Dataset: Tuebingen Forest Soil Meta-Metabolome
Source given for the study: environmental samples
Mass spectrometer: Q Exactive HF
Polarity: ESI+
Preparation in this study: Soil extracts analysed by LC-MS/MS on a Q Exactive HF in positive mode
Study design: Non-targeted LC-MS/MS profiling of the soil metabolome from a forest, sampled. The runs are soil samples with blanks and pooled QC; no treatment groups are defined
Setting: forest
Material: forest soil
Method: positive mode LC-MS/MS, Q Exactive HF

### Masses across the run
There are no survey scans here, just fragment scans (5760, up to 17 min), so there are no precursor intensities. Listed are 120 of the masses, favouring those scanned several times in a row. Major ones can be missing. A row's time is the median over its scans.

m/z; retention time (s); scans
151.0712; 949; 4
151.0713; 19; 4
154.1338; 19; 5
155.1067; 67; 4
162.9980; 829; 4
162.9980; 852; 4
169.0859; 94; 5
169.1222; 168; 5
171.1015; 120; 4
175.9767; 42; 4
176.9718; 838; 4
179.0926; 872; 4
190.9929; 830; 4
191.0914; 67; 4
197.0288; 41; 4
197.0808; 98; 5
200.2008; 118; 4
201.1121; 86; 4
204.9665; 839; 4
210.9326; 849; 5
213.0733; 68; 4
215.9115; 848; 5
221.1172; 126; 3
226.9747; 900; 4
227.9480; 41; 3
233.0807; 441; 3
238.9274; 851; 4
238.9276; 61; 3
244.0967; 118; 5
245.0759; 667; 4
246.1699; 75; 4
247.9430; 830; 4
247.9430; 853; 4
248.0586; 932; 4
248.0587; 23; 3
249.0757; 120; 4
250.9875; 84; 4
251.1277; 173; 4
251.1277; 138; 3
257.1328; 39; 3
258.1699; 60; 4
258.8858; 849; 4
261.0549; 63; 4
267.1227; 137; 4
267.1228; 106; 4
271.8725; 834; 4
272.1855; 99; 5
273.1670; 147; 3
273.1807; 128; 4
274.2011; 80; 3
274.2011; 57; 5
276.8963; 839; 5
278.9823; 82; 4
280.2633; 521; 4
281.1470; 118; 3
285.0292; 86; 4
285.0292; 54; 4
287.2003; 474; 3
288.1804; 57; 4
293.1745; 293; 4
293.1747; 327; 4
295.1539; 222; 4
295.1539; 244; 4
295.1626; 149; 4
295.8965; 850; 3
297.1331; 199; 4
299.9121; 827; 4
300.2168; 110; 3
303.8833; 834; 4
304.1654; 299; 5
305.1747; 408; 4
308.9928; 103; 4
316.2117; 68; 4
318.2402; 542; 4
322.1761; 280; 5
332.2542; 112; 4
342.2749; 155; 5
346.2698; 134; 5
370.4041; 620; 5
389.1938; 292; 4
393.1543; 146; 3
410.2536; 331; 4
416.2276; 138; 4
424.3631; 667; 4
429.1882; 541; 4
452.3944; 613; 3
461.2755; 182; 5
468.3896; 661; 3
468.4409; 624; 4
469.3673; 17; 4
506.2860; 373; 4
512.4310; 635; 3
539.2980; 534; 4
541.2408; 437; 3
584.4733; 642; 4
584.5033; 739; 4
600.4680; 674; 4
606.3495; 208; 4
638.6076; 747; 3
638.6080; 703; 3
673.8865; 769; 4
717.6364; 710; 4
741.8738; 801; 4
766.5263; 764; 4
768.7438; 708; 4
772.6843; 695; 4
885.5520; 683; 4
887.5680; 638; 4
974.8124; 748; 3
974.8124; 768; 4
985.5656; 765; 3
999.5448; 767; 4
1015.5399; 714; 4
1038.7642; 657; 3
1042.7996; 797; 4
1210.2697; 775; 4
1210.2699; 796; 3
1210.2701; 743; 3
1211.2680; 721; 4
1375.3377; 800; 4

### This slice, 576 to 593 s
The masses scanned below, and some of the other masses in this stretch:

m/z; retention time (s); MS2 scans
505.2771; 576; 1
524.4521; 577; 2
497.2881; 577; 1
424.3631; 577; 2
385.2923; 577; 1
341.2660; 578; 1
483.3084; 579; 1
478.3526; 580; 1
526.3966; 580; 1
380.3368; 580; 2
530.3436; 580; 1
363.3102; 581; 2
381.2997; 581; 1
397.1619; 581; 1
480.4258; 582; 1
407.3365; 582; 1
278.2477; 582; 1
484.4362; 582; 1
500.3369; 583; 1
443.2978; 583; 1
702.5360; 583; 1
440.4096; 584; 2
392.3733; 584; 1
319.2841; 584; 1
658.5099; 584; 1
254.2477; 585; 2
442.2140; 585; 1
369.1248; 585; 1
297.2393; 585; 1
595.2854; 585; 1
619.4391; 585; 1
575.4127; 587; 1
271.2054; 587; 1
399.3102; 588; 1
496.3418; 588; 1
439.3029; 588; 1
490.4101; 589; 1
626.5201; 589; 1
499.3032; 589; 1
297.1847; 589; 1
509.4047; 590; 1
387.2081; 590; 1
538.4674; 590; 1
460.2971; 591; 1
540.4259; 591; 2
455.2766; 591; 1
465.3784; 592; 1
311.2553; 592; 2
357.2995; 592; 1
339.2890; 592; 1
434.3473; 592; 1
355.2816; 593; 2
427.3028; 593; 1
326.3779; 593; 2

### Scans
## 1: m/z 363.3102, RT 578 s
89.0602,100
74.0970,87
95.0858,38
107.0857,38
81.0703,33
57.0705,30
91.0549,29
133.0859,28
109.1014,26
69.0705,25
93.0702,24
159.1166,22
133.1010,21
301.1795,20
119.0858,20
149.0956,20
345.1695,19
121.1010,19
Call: Likely formula C20H42O5 ([M+H]+, ion C20H43O5+). A better scan would help confirm this.
Fragment ions: 119.0858 C9H11+ | 109.1014 C8H13+ | 107.0857 C8H11+ | 95.0858 C7H11+ | 93.0702 C7H9+ | 91.0549 C7H7+ | 81.0703 C6H9+ | 69.0705 C5H9+ | 57.0705 C4H9+
Ranked candidates for C20H42O5 [M+H]+: 24% 3,6,9,12-Tetraoxatetracosan-1-ol, CCCCCCCCCCCCOCCOCCOCCOCCO | 76% something else

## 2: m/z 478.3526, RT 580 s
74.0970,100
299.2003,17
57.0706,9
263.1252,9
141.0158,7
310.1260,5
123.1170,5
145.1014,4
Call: Tentative composition C28H48NO5+. Another ion of the same compound would help confirm this.
Fragment ions: 123.1170 C9H15+ | 57.0706 C4H9+

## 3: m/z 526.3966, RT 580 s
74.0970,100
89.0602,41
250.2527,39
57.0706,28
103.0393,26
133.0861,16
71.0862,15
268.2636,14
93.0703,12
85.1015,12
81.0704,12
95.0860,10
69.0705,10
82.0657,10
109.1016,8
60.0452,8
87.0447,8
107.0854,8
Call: Tentative composition C26H56NO9+. The call may need more than this one scan.
Fragment ions: 268.2636 C17H34NO+ | 250.2527 C17H32N+ | 109.1016 C8H13+ | 107.0854 C8H11+ | 103.0393 C4H7O3+ | 95.0860 C7H11+ | 93.0703 C7H9+ | 89.0602 C4H9O2+ | 87.0447 C4H7O2+ | 85.1015 C6H13+ | 81.0704 C6H9+ | 71.0862 C5H11+ | 69.0705 C5H9+ | 57.0706 C4H9+

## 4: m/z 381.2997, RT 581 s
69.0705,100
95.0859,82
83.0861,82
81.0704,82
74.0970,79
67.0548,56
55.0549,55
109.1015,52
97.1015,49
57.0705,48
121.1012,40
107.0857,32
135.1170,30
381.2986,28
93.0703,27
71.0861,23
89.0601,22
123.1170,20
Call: Tentative composition C23H41O4+.
Fragment ions: 381.2986 C23H41O4+ precursor | 135.1170 C10H15+ | 123.1170 C9H15+ | 109.1015 C8H13+ | 107.0857 C8H11+ | 97.1015 C7H13+ | 95.0859 C7H11+ | 93.0703 C7H9+ | 83.0861 C6H11+ | 81.0704 C6H9+ | 71.0861 C5H11+ | 69.0705 C5H9+ | 67.0548 C5H7+ | 57.0705 C4H9+ | 55.0549 C4H7+

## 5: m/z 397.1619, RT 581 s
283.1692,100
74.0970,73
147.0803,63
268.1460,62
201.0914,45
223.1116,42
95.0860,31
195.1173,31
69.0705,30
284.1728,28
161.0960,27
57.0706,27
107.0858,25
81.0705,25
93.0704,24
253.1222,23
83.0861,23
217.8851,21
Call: Tentative composition C21H26NaO6+.
Fragment ions: 283.1692 C19H23O2+ | 268.1460 C18H20O2+• | 253.1222 C17H17O2+ | 223.1116 C16H15O+ | 201.0914 C13H13O2+ | 195.1173 C15H15+ | 161.0960 C11H13O+ | 107.0858 C8H11+ | 95.0860 C7H11+ | 93.0704 C7H9+ | 83.0861 C6H11+ | 81.0705 C6H9+ | 69.0705 C5H9+ | 57.0706 C4H9+

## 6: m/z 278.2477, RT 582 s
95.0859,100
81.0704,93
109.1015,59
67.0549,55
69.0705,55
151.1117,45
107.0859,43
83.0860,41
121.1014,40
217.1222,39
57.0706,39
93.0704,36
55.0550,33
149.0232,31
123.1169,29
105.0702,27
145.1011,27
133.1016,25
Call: The ion is C18H32NO+.
Fragment ions: 151.1117 C10H15O+ | 123.1169 C9H15+ | 109.1015 C8H13+ | 107.0859 C8H11+ | 105.0702 C8H9+ | 95.0859 C7H11+ | 93.0704 C7H9+ | 83.0860 C6H11+ | 81.0704 C6H9+ | 69.0705 C5H9+ | 67.0549 C5H7+ | 57.0706 C4H9+ | 55.0550 C4H7+

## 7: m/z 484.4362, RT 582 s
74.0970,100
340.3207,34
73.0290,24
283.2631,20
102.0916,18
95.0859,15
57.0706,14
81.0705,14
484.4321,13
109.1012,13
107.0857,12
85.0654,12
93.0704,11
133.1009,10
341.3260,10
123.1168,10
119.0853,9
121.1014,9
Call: Tentative composition C29H58NO4+.
Fragment ions: 484.4321 C29H58NO4+ precursor | 340.3207 C21H42NO2+ | 283.2631 C18H35O2+ | 123.1168 C9H15+ | 119.0853 C9H11+ | 109.1012 C8H13+ | 107.0857 C8H11+ | 95.0859 C7H11+ | 93.0704 C7H9+ | 85.0654 C5H9O+ | 81.0705 C6H9+ | 73.0290 C3H5O2+ | 57.0706 C4H9+

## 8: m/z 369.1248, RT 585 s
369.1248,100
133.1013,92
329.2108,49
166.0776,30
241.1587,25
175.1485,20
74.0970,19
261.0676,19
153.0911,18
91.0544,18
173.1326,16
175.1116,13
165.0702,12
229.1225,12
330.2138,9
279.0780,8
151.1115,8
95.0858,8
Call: Likely formula C21H21O4P ([M+H]+, ion C21H22O4P+). Class: Organic phosphoric acids and derivatives. A better scan would help confirm this.
Fragment ions: 369.1248 C21H22O4P+ precursor | 279.0780 C14H16O4P+ loss of C7H6 | 261.0676 C14H14O3P+ | 175.1116 C12H15O+ | 173.1326 C13H17+ | 166.0776 C13H10+• | 165.0702 C13H9+ | 151.1115 C10H15O+ | 95.0858 C7H11+ | 91.0544 C7H7+
Ranked candidates for C21H21O4P [M+H]+: 19% Tri-o-tolyl phosphate, Cc1ccccc1OP(=O)(Oc1ccccc1C)Oc1ccccc1C | 14% Tris(4-methylphenyl) phosphate, Cc1ccc(OP(=O)(Oc2ccc(C)cc2)Oc2ccc(C)cc2)cc1 | 10% Tri-m-Tolyl Phosphate, Cc1cccc(OP(=O)(Oc2cccc(C)c2)Oc2cccc(C)c2)c1 | 3% Cc1ccc(OP(=O)(Oc2cccc(C)c2)Oc2cccc(C)c2)cc1 | 54% something else

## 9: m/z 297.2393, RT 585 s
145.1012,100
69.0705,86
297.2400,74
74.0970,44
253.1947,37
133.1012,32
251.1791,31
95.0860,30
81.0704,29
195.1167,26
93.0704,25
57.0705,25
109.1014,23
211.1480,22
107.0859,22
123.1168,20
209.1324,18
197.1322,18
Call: The ion is C16H34NaO3+. Another ion of the same compound would help confirm this.

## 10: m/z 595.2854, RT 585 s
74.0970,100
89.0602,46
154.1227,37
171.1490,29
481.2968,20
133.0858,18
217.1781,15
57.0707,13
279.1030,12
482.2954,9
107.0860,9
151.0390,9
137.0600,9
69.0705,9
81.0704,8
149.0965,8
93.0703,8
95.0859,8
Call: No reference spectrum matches. Candidate ion formulas, none certain: C29H43N2O11+, score 0.22. Small ions: 154.1227 C9H16NO+, 151.0390 C8H7O3+, 137.0600 C8H9O2+, 107.0860 C8H11+, 95.0859 C7H11+, 93.0703 C7H9+, 89.0602 C4H9O2+, 81.0704 C6H9+, 74.0970 C4H12N+, 69.0705 C5H9+.

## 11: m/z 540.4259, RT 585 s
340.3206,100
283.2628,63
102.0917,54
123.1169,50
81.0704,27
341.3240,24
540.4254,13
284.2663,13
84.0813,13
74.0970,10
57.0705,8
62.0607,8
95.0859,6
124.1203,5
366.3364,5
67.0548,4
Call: Likely formula C31H57NO6 ([M+H]+, ion C31H58NO6+). Class: Fatty Acyls.
Fragment ions: 540.4254 C31H58NO6+ precursor | 366.3364 C23H44NO2+ | 283.2628 C18H35O2+ | 123.1169 C9H15+ | 102.0917 C5H12NO+ | 95.0859 C7H11+ | 84.0813 C5H10N+ | 81.0704 C6H9+ | 74.0970 C4H12N+ | 67.0548 C5H7+ | 62.0607 C2H8NO+ | 57.0705 C4H9+
Ranked candidates for C31H57NO6 [M+H]+: 23% CCCCCCCCCCCCCCCC(=O)OCCN1C(C)(C)CC(OC(=O)CCC(=O)O)CC1(C)C (in silico) | 77% something else

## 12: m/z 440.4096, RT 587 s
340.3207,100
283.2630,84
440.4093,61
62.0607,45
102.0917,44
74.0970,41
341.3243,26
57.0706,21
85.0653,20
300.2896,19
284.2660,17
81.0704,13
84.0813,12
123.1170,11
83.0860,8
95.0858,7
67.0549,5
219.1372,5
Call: Likely formula C27H53NO3 ([M+H]+, ion C27H54NO3+).
Fragment ions: 440.4093 C27H54NO3+ precursor | 340.3207 C21H42NO2+ | 300.2896 C18H38NO2+ | 283.2630 C18H35O2+ | 123.1170 C9H15+ | 102.0917 C5H12NO+ | 95.0858 C7H11+ | 85.0653 C5H9O+ | 84.0813 C5H10N+ | 83.0860 C6H11+ | 81.0704 C6H9+ | 74.0970 C4H12N+ | 67.0549 C5H7+ | 62.0607 C2H8NO+ | 57.0706 C4H9+
Ranked candidates for C27H53NO3 [M+H]+: 20% CCCCCCCCCCCCCCCC(=O)OCCN1C(C)(C)CC(O)CC1(C)C (in silico) | 80% something else

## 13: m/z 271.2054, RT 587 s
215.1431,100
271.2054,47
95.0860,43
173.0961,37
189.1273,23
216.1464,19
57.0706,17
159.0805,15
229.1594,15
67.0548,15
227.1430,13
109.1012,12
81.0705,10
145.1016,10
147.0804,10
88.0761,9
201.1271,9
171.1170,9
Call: The ion is C19H27O+.
Fragment ions: 271.2054 C19H27O+ precursor | 229.1594 C16H21O+ loss of C3H6 | 227.1430 C16H19O+ loss of C3H8 | 215.1431 C15H19O+ loss of C4H8 | 201.1271 C14H17O+ loss of C5H10 | 189.1273 C13H17O+ loss of C6H10 | 173.0961 C12H13O+ loss of C7H14 | 171.1170 C13H15+ | 159.0805 C11H11O+ | 109.1012 C8H13+ | 95.0860 C7H11+ | 81.0705 C6H9+ | 67.0548 C5H7+ | 57.0706 C4H9+

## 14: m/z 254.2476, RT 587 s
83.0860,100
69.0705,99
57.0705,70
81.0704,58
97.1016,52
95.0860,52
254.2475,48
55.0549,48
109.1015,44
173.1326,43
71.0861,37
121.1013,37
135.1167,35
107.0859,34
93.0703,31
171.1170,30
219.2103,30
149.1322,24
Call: Likely formula C16H31NO ([M+H]+, ion C16H32NO+). Class: Fatty Acyls.
Fragment ions: 254.2475 C16H32NO+ precursor | 219.2103 C16H27+ loss of H2O + NH3 | 135.1167 C10H15+ | 109.1015 C8H13+ | 107.0859 C8H11+ | 97.1016 C7H13+ | 95.0860 C7H11+ | 93.0703 C7H9+ | 83.0860 C6H11+ | 81.0704 C6H9+ | 71.0861 C5H11+ | 69.0705 C5H9+ | 57.0705 C4H9+ | 55.0549 C4H7+

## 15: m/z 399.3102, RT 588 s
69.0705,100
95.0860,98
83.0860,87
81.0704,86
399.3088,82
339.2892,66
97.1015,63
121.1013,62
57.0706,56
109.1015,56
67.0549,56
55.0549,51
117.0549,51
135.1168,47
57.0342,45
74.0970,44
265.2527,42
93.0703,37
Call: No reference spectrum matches. No formula scored well. Neutral losses: C2H4O2 to 339.2892. Small ions: 135.1168 C10H15+, 117.0549 C5H9O3+, 109.1015 C8H13+, 97.1015 C7H13+, 95.0860 C7H11+, 93.0703 C7H9+, 83.0860 C6H11+, 81.0704 C6H9+, 74.0970 C4H12N+, 69.0705 C5H9+, 67.0549 C5H7+.

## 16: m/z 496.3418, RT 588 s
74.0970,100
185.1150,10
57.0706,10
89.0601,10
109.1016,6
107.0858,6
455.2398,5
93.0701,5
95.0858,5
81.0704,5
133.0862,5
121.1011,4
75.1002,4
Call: Tentative composition C31H46NO4+. Another ion of the same compound would help confirm this.
Fragment ions: 109.1016 C8H13+ | 107.0858 C8H11+ | 95.0858 C7H11+ | 93.0701 C7H9+ | 81.0704 C6H9+ | 74.0970 C4H12N+ | 57.0706 C4H9+

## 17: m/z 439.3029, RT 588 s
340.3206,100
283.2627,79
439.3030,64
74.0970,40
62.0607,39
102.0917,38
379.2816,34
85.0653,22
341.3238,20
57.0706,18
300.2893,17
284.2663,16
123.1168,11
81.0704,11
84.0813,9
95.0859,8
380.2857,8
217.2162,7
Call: Tentative composition C23H44NaO6+. A better scan would help confirm this.

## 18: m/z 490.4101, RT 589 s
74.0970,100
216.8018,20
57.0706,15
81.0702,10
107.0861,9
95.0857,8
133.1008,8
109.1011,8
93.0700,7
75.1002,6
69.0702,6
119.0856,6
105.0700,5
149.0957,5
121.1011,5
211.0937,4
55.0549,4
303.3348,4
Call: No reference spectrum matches. Candidate ion formulas, none certain: C27H56NO6+, score 0.64. Assuming C27H56NO6+: assigned ions: 119.0856 C9H11+, 109.1011 C8H13+, 107.0861 C8H11+, 105.0700 C8H9+, 95.0857 C7H11+, 93.0700 C7H9+, 81.0702 C6H9+, 69.0702 C5H9+, 57.0706 C4H9+, 55.0549 C4H7+.

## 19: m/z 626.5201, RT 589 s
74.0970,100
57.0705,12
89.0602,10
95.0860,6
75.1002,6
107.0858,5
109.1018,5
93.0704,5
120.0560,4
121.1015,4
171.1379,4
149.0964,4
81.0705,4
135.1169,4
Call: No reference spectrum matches. No formula scored well. Small ions: 95.0860 C7H11+, 89.0602 C4H9O2+, 74.0970 C4H12N+, 57.0705 C4H9+.

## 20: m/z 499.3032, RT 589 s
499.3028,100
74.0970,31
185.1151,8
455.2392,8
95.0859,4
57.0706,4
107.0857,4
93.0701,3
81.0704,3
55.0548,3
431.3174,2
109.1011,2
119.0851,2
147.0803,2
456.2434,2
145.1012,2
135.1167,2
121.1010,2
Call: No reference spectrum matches. No formula scored well. Small ions: 135.1167 C10H15+, 109.1011 C8H13+, 107.0857 C8H11+, 95.0859 C7H11+, 93.0701 C7H9+, 81.0704 C6H9+, 74.0970 C4H12N+, 55.0548 C4H7+.

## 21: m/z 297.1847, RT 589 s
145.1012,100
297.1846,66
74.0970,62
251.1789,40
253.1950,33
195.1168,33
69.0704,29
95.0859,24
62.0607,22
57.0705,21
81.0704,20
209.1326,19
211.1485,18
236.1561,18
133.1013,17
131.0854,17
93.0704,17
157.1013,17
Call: The ion is C20H25O2+. May be an in-source fragment.
Fragment ions: 297.1846 C20H25O2+ precursor | 253.1950 C19H25+ loss of CO2 | 236.1561 C18H20+• | 211.1485 C16H19+ loss of C4H6O2 | 209.1326 C16H17+ loss of C4H8O2 | 195.1168 C15H15+ | 157.1013 C12H13+ | 95.0859 C7H11+ | 93.0704 C7H9+ | 81.0704 C6H9+ | 69.0704 C5H9+ | 57.0705 C4H9+

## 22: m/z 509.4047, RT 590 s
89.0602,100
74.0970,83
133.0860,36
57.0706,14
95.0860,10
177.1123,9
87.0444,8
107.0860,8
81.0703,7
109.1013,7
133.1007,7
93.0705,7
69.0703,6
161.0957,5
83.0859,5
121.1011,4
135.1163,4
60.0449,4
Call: Tentative composition C27H57O8+.
Fragment ions: 161.0957 C11H13O+ | 135.1163 C10H15+ | 109.1013 C8H13+ | 107.0860 C8H11+ | 95.0860 C7H11+ | 93.0705 C7H9+ | 87.0444 C4H7O2+ | 83.0859 C6H11+ | 81.0703 C6H9+ | 69.0703 C5H9+ | 57.0706 C4H9+

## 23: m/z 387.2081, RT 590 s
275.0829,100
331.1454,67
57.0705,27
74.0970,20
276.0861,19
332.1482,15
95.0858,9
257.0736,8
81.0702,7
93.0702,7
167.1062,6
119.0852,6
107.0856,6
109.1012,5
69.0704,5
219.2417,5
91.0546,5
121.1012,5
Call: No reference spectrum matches. No formula scored well. Neutral losses: C4H8 to 331.1454. Small ions: 109.1012 C8H13+, 107.0856 C8H11+, 95.0858 C7H11+, 93.0702 C7H9+, 81.0702 C6H9+, 74.0970 C4H12N+, 69.0704 C5H9+.

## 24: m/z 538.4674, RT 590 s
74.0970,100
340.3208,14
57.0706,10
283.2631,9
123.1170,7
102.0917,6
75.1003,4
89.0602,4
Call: Tentative composition C29H64NO7+. A better scan would help confirm this.
Fragment ions: 283.2631 C18H35O2+ | 123.1170 C9H15+ | 57.0706 C4H9+

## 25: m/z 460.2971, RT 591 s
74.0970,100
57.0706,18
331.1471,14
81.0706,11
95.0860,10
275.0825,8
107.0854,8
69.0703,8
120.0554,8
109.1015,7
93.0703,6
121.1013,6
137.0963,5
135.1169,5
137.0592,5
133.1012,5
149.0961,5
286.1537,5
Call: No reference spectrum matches. No formula scored well. Small ions: 137.0963 C9H13O+, 135.1169 C10H15+, 120.0554 C6H6N3+, 109.1015 C8H13+, 107.0854 C8H11+, 95.0860 C7H11+, 93.0703 C7H9+, 81.0706 C6H9+, 74.0970 C4H12N+, 69.0703 C5H9+.

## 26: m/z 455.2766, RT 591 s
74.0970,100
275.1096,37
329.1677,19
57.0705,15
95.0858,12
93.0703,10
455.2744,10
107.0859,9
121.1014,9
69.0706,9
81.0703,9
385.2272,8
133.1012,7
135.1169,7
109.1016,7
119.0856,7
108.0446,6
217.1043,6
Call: Tentative composition C26H40NaO5+. Another ion of the same compound would help confirm this. Much of the strong signal is not assigned to this ion.

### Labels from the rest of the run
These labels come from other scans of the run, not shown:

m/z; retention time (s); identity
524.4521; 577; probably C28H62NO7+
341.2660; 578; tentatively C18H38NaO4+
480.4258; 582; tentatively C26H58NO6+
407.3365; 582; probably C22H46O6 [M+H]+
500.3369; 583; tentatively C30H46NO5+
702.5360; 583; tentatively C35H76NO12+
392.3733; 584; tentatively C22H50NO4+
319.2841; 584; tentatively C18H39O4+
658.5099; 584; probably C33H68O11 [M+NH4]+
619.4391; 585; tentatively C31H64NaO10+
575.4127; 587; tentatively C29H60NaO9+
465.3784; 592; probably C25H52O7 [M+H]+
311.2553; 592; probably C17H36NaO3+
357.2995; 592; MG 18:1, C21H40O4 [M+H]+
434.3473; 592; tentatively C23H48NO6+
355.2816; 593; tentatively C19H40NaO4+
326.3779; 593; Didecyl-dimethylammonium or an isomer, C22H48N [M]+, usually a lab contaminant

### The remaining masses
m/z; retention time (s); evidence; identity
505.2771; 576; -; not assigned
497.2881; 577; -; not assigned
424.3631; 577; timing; probably [M+NH4]+ of the molecule that gives 407.3365 (C22H46O6)
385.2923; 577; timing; probably [M+Na]+ of the molecule that gives 363.3102 (C20H42O5)
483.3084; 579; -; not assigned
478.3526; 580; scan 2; tentatively C28H48NO5+
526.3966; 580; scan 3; tentatively C26H56NO9+
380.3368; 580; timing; probably [M+NH4]+ of the molecule that gives 363.3102 (C20H42O5)
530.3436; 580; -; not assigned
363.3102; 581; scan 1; probably C20H42O5 [M+H]+
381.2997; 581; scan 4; tentatively C23H41O4+
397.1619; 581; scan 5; tentatively C21H26NaO6+
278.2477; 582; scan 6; C18H32NO+
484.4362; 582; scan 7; tentatively C29H58NO4+
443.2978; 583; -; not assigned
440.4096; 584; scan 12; probably C27H53NO3 [M+H]+
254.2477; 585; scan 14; probably C16H31NO [M+H]+
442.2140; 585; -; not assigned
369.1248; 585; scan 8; probably C21H21O4P [M+H]+
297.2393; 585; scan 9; probably C16H34NaO3+
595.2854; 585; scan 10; not assigned
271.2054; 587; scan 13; C19H27O+
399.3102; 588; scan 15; not assigned
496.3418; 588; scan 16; tentatively C31H46NO4+
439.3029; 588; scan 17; tentatively C23H44NaO6+
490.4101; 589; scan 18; not assigned
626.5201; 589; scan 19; not assigned
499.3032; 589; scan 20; not assigned
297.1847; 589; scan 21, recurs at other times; C20H25O2+ (perhaps background, or a peak's tail)
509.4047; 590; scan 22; tentatively C27H57O8+
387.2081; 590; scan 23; not assigned
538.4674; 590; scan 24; tentatively C29H64NO7+
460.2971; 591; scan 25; not assigned
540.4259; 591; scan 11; probably C31H57NO6 [M+H]+
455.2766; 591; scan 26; tentatively C26H40NaO5+ (the spectrum may be mixed)
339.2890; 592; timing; probably [M+H-H2O]+ of the molecule that gives 357.2995 (MG 18:1)
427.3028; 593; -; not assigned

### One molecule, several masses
- At 581 s, 3 masses probably come from one molecule, C20H42O5: 363.3102 [M+H]+, 385.2923 [M+Na]+ and 380.3368 [M+NH4]+.
- At 582 s, 2 masses probably come from one molecule, C22H46O6: 407.3365 [M+H]+ and 424.3631 [M+NH4]+.
- At 592 s, 2 masses probably come from one molecule, MG 18:1 (C21H40O4): 357.2995 [M+H]+ and 339.2890 [M+H-H2O]+.